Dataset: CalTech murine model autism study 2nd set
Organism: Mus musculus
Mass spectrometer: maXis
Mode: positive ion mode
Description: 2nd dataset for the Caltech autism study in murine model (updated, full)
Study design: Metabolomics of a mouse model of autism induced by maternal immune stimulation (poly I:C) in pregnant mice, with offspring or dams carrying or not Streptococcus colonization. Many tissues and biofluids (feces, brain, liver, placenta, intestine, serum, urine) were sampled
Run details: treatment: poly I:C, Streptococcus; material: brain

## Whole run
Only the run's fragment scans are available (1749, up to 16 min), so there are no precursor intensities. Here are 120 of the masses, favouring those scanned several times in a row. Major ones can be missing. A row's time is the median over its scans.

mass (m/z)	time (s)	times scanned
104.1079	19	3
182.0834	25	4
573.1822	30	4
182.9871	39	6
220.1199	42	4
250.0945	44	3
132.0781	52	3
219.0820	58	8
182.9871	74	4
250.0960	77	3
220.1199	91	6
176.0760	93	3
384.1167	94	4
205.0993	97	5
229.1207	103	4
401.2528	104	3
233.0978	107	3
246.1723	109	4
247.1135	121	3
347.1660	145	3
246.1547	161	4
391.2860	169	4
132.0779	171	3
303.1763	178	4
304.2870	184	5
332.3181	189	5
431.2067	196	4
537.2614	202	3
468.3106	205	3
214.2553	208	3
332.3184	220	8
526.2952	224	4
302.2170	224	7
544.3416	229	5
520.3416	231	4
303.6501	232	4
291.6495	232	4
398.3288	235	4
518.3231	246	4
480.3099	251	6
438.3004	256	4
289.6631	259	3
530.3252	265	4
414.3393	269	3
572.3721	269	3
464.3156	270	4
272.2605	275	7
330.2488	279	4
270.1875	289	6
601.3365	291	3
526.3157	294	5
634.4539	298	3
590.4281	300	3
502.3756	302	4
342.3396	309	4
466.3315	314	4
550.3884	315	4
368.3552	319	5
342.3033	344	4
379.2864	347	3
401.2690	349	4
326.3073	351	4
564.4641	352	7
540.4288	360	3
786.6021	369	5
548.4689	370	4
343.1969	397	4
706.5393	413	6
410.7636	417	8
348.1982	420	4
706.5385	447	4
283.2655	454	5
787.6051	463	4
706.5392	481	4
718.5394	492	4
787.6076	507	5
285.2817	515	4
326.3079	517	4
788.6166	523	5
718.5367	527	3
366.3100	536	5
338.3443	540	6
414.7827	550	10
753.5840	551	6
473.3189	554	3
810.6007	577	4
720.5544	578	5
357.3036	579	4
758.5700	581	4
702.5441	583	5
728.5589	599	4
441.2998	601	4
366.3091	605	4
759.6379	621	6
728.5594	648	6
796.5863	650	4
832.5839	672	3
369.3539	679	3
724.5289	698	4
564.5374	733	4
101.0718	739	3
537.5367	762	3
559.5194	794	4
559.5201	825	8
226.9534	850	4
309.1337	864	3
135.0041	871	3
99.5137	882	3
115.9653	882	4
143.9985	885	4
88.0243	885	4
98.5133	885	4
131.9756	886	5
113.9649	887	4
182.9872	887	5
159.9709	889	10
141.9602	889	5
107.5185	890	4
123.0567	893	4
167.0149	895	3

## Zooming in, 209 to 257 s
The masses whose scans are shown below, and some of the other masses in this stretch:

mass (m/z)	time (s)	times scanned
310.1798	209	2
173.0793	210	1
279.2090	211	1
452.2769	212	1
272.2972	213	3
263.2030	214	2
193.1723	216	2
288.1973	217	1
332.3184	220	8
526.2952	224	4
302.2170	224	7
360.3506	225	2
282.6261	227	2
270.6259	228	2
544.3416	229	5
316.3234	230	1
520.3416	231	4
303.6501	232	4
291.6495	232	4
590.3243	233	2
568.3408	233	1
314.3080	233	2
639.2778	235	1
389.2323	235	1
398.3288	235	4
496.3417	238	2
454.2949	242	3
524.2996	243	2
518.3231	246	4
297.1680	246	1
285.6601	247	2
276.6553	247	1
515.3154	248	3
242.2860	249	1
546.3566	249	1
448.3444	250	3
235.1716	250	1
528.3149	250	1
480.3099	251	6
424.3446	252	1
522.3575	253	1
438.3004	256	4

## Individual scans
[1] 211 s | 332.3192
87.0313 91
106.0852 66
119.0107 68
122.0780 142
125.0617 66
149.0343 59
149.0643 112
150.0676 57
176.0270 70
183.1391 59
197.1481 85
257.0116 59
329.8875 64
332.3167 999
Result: Best ion formula, uncertain: C19H42NO3+. A better scan would help confirm this.

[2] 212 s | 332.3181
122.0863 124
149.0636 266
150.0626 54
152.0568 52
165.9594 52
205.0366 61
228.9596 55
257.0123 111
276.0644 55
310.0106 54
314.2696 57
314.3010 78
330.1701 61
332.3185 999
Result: Best ion formula, uncertain: C19H42NO3+. A better scan would help confirm this.

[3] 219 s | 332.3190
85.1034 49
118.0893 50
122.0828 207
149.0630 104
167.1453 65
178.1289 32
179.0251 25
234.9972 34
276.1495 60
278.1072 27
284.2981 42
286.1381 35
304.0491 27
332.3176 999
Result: Best ion formula, uncertain: C19H42NO3+. A better scan would help confirm this.

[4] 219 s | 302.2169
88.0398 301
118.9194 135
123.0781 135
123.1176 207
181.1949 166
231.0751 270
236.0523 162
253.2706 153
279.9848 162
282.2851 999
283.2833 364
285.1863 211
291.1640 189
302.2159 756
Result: Best ion formula, uncertain: C16H32NO2S+. A better scan would help confirm this. Some main peaks are unassigned, so the spectrum may be mixed.

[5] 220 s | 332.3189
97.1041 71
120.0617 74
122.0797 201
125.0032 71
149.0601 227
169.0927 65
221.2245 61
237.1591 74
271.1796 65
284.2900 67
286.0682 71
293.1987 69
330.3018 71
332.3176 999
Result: Best ion formula, uncertain: C19H42NO3+. A better scan would help confirm this.

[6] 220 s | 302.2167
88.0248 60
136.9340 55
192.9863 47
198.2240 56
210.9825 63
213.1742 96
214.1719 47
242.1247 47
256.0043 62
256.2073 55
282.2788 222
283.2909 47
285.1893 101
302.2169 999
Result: Best ion formula, uncertain: C16H32NO2S+. A better scan would help confirm this.

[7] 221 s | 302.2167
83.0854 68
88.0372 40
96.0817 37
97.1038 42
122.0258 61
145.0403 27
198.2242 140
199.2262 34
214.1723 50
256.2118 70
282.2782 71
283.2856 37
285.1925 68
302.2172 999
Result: Best ion formula, uncertain: C16H32NO2S+. A better scan would help confirm this.

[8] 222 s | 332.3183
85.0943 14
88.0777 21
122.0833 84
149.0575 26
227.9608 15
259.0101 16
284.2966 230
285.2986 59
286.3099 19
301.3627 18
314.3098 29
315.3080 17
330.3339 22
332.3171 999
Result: Best ion formula, uncertain: C19H42NO3+.
Peaks:
122.0833 = C4H12NO3+
284.2966 = C18H38NO+ (loss of CH4O2)
314.3098 = C19H40NO2+ (loss of H2O)
332.3171 = C19H42NO3+ (precursor)

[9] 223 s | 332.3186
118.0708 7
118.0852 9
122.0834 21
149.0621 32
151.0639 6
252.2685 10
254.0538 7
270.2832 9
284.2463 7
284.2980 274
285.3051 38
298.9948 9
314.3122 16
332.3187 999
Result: Likely formula C19H41NO3 ([M+H]+, ion C19H42NO3+).
Candidates for C19H41NO3 [M+H]+, with the chance of each:
CCCCCCCCCCCCCCC[N+]([O-])(CCO)CCO (in silico) 20%
other 80%
Peaks:
122.0834 = C4H12NO3+
284.2980 = C18H38NO+ (loss of CH4O2)
332.3187 = C19H42NO3+ (precursor)

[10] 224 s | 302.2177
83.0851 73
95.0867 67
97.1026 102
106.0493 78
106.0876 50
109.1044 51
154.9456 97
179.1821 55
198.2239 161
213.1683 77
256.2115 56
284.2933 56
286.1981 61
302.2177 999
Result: Best ion formula, uncertain: C16H32NO2S+. A better scan would help confirm this.

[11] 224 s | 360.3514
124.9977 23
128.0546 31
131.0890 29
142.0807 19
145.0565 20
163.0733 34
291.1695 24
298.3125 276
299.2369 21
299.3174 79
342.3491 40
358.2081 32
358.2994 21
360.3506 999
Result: Best ion formula, uncertain: C21H46NO3+. A better scan would help confirm this.
Peaks:
298.3125 = C19H40NO+ (loss of C2H6O2)
360.3506 = C21H46NO3+ (precursor)

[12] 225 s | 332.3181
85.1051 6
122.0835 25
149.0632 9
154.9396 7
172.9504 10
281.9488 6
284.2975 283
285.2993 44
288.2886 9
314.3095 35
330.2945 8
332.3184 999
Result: The ion is C19H42NO3+. A better scan would help confirm this.
Peaks:
284.2975 = C18H38NO+ (loss of CH4O2)
314.3095 = C19H40NO2+ (loss of H2O)
332.3184 = C19H42NO3+ (precursor)

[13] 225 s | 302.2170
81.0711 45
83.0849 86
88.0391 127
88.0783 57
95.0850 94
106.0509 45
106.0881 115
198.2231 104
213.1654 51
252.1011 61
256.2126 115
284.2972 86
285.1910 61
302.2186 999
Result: Best ion formula, uncertain: C16H32NO2S+. A better scan would help confirm this.

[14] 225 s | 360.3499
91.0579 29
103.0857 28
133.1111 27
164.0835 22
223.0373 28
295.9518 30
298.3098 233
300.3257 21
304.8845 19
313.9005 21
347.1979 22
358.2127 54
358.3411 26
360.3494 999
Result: Best ion formula, uncertain: C21H46NO3+. A better scan would help confirm this.

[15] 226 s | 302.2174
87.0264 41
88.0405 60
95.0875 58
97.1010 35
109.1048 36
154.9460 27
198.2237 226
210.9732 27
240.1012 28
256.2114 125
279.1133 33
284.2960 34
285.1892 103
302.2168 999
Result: Likely formula C16H31NO2S ([M+H]+, ion C16H32NO2S+). Class: Carboxylic acids and derivatives. A better scan would help confirm this.
Candidates for C16H31NO2S [M+H]+, with the chance of each:
2-dodecyl-1,3-thiazolidine-4-carboxylic acid, CCCCCCCCCCCCC1NC(C(=O)O)CS1 39%
other 61%
Peaks:
87.0264 = C4H7S+
88.0405 = C3H6NO2+
95.0875 = C7H11+
97.1010 = C7H13+
198.2237 = C13H28N+
256.2114 = C15H30NS+ (loss of CH2O2)
285.1892 = C16H29O2S+ (loss of NH3)
302.2168 = C16H32NO2S+ (precursor)

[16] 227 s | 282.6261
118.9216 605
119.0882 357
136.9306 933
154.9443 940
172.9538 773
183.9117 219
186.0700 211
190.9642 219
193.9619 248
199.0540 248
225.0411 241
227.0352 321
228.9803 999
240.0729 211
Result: Likely inorganic or metal-containing ion. A better scan would help confirm this.

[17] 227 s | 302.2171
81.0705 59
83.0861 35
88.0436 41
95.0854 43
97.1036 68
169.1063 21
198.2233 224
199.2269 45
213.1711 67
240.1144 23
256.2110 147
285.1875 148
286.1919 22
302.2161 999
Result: Best ion formula, uncertain: C16H32NO2S+. A better scan would help confirm this.
Candidates for C16H31NO2S [M+H]+, with the chance of each:
2-dodecyl-1,3-thiazolidine-4-carboxylic acid, CCCCCCCCCCCCC1NC(C(=O)O)CS1 12%
other 88%
Peaks:
81.0705 = C6H9+
83.0861 = C6H11+
95.0854 = C7H11+
169.1063 = C10H17S+
198.2233 = C13H28N+
256.2110 = C15H30NS+ (loss of CH2O2)
302.2161 = C16H32NO2S+ (precursor)

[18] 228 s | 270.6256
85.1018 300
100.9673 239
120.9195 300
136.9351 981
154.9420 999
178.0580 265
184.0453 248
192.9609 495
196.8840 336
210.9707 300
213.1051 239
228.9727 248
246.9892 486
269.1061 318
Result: No confident match or formula.

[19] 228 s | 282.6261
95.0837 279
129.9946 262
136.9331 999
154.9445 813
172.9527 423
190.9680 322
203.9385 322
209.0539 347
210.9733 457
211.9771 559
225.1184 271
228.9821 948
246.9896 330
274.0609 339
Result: Likely inorganic or metal-containing ion. A better scan would help confirm this.

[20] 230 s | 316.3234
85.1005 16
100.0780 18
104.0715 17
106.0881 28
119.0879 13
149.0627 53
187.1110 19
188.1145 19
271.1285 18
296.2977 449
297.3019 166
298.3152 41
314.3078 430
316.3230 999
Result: Best ion formula, uncertain: C19H42NO2+. The call may need more than this one scan.

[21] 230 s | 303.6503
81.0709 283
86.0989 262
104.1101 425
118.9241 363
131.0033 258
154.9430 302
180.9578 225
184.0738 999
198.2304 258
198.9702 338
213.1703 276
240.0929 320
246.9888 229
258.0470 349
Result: Low-mass fragments fit 81.0709 C6H9+.

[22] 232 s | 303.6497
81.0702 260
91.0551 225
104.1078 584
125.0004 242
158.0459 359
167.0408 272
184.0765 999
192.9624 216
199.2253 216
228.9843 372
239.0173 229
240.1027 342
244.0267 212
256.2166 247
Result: Low-mass fragments fit 91.0551 C7H7+, 81.0702 C6H9+.

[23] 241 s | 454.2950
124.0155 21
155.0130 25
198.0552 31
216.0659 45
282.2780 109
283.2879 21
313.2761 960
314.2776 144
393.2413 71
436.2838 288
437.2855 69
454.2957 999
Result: Lipid: LPE 16:0 (C21H44NO7P, [M+H]+).
Peaks:
313.2761 = C19H37O3+
393.2413 = C19H38O6P+ (loss of C2H7NO)
436.2838 = C21H43NO6P+ (loss of H2O)
454.2957 = C21H45NO7P+ (precursor)

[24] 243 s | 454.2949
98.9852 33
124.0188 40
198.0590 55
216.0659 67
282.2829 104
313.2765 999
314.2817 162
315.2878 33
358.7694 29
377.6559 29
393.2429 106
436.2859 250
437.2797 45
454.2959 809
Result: lysophosphatidylethanolamine; LPE 16:0; C21H44NO7P; [M+H]+.
Peaks:
282.2829 = C18H36NO+
313.2765 = C19H37O3+
393.2429 = C19H38O6P+ (loss of C2H7NO)
436.2859 = C21H43NO6P+ (loss of H2O)
454.2959 = C21H45NO7P+ (precursor)

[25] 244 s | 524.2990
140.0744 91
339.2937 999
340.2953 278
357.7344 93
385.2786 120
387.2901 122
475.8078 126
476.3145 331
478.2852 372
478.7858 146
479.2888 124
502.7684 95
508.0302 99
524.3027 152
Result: Probably LPS 18:1, C24H46NO9P, as [M+H]+.

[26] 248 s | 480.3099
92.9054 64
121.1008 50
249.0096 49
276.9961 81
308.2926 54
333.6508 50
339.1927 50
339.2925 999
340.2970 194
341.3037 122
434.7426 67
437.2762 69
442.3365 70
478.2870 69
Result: Level 3: LPE 18:1 | C23H46NO7P | [M+H]+. Double-bond position and branching are not determined.
Peaks:
339.2925 = C21H39O3+

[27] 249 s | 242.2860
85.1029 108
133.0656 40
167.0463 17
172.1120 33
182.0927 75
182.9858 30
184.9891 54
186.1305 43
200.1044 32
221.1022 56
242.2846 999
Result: The ion is C16H36N+.

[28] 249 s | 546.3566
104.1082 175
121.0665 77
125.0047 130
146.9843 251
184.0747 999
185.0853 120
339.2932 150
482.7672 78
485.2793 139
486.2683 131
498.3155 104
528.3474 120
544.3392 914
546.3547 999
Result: Precursor loses H2O to 528.3474. Low-mass fragments fit 121.0665 C8H9O+, 104.1082 C5H14NO+.

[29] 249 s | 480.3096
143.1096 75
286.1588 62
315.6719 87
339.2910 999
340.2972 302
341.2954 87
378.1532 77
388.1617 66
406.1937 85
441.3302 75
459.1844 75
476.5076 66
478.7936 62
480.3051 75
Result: The ion is C23H47NO7P+. Class: Glycerophospholipids.
Peaks:
339.2910 = C21H39O3+

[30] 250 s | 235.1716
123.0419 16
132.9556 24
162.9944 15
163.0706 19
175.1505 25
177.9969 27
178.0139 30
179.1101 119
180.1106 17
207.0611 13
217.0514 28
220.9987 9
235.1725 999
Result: Likely formula C15H22O2 ([M+H]+, ion C15H23O2+).

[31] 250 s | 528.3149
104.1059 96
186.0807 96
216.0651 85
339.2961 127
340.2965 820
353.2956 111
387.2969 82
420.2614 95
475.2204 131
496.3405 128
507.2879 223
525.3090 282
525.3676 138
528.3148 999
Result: Best ion formula, uncertain: C27H47NO7P+. A better scan would help confirm this.

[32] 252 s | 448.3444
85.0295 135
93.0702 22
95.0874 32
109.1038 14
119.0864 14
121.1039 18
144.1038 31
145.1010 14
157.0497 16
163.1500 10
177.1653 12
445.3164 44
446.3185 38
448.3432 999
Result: The ion is C27H46NO4+.
Peaks:
85.0295 = C4H5O2+
93.0702 = C7H9+
95.0874 = C7H11+
119.0864 = C9H11+
144.1038 = C7H14NO2+
157.0497 = C7H9O4+
163.1500 = C12H19+
177.1653 = C13H21+
448.3432 = C27H46NO4+ (precursor)

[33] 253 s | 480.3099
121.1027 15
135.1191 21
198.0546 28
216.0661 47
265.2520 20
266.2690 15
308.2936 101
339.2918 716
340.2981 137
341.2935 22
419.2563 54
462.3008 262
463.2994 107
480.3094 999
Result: lysophosphatidylethanolamine; LPE 18:1; C23H46NO7P; [M+H]+.
Peaks:
339.2918 = C21H39O3+
419.2563 = C21H40O6P+ (loss of C2H7NO)
462.3008 = C23H45NO6P+ (loss of H2O)
480.3094 = C23H47NO7P+ (precursor)

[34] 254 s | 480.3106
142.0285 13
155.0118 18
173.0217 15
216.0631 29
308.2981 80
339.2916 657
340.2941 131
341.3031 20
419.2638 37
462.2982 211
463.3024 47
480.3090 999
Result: Lipid: LPE 18:1 (C23H46NO7P, [M+H]+).
Peaks:
308.2981 = C20H38NO+
339.2916 = C21H39O3+
480.3090 = C23H47NO7P+ (precursor)

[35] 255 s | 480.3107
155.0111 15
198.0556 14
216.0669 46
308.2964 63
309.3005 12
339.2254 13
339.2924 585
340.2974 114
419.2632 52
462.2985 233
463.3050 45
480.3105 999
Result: Fragments are those of a lysophosphatidylethanolamine. Mass fits LPE 18:1, C23H46NO7P, as [M+H]+.
Peaks:
308.2964 = C20H38NO+
339.2924 = C21H39O3+
462.2985 = C23H45NO6P+ (loss of H2O)
480.3105 = C23H47NO7P+ (precursor)

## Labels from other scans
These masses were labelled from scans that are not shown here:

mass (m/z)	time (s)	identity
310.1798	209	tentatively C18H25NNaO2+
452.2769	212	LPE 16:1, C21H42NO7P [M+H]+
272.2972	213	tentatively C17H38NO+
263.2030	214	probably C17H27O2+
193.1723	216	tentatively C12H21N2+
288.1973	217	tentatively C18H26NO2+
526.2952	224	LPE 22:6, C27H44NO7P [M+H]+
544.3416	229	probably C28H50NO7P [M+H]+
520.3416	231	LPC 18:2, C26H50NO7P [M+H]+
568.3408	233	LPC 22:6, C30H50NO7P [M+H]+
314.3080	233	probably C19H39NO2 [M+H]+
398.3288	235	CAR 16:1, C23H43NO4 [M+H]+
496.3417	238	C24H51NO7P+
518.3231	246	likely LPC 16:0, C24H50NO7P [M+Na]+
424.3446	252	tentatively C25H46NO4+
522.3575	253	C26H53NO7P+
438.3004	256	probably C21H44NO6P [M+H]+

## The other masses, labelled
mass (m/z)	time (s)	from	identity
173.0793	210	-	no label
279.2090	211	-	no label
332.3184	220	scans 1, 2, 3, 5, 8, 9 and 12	probably C19H41NO3 [M+H]+
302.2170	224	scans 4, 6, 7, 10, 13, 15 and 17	probably C16H31NO2S [M+H]+
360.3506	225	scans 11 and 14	tentatively C21H46NO3+
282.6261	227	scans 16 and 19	probably an inorganic or metal-containing ion
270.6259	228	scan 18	no label
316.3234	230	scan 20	tentatively C19H42NO2+
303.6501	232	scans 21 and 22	no label
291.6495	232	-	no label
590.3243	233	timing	probably [M+Na]+ of the molecule that gives 568.3408 (LPC 22:6)
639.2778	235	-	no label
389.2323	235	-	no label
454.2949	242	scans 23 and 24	LPE 16:0, C21H44NO7P [M+H]+
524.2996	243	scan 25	likely LPS 18:1, C24H46NO9P [M+H]+
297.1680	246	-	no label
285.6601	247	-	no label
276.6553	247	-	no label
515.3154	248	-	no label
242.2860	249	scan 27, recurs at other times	probably C16H36N+ (perhaps background, or a peak's tail)
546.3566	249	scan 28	no label
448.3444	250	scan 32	C27H46NO4+
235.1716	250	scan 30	probably C15H22O2 [M+H]+
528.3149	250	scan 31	tentatively C27H47NO7P+
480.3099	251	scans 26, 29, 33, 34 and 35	LPE 18:1, C23H46NO7P [M+H]+

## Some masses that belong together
- At 233 s, 2 masses probably come from one molecule, LPC 22:6 (C30H50NO7P): 568.3408 [M+H]+ and 590.3243 [M+Na]+.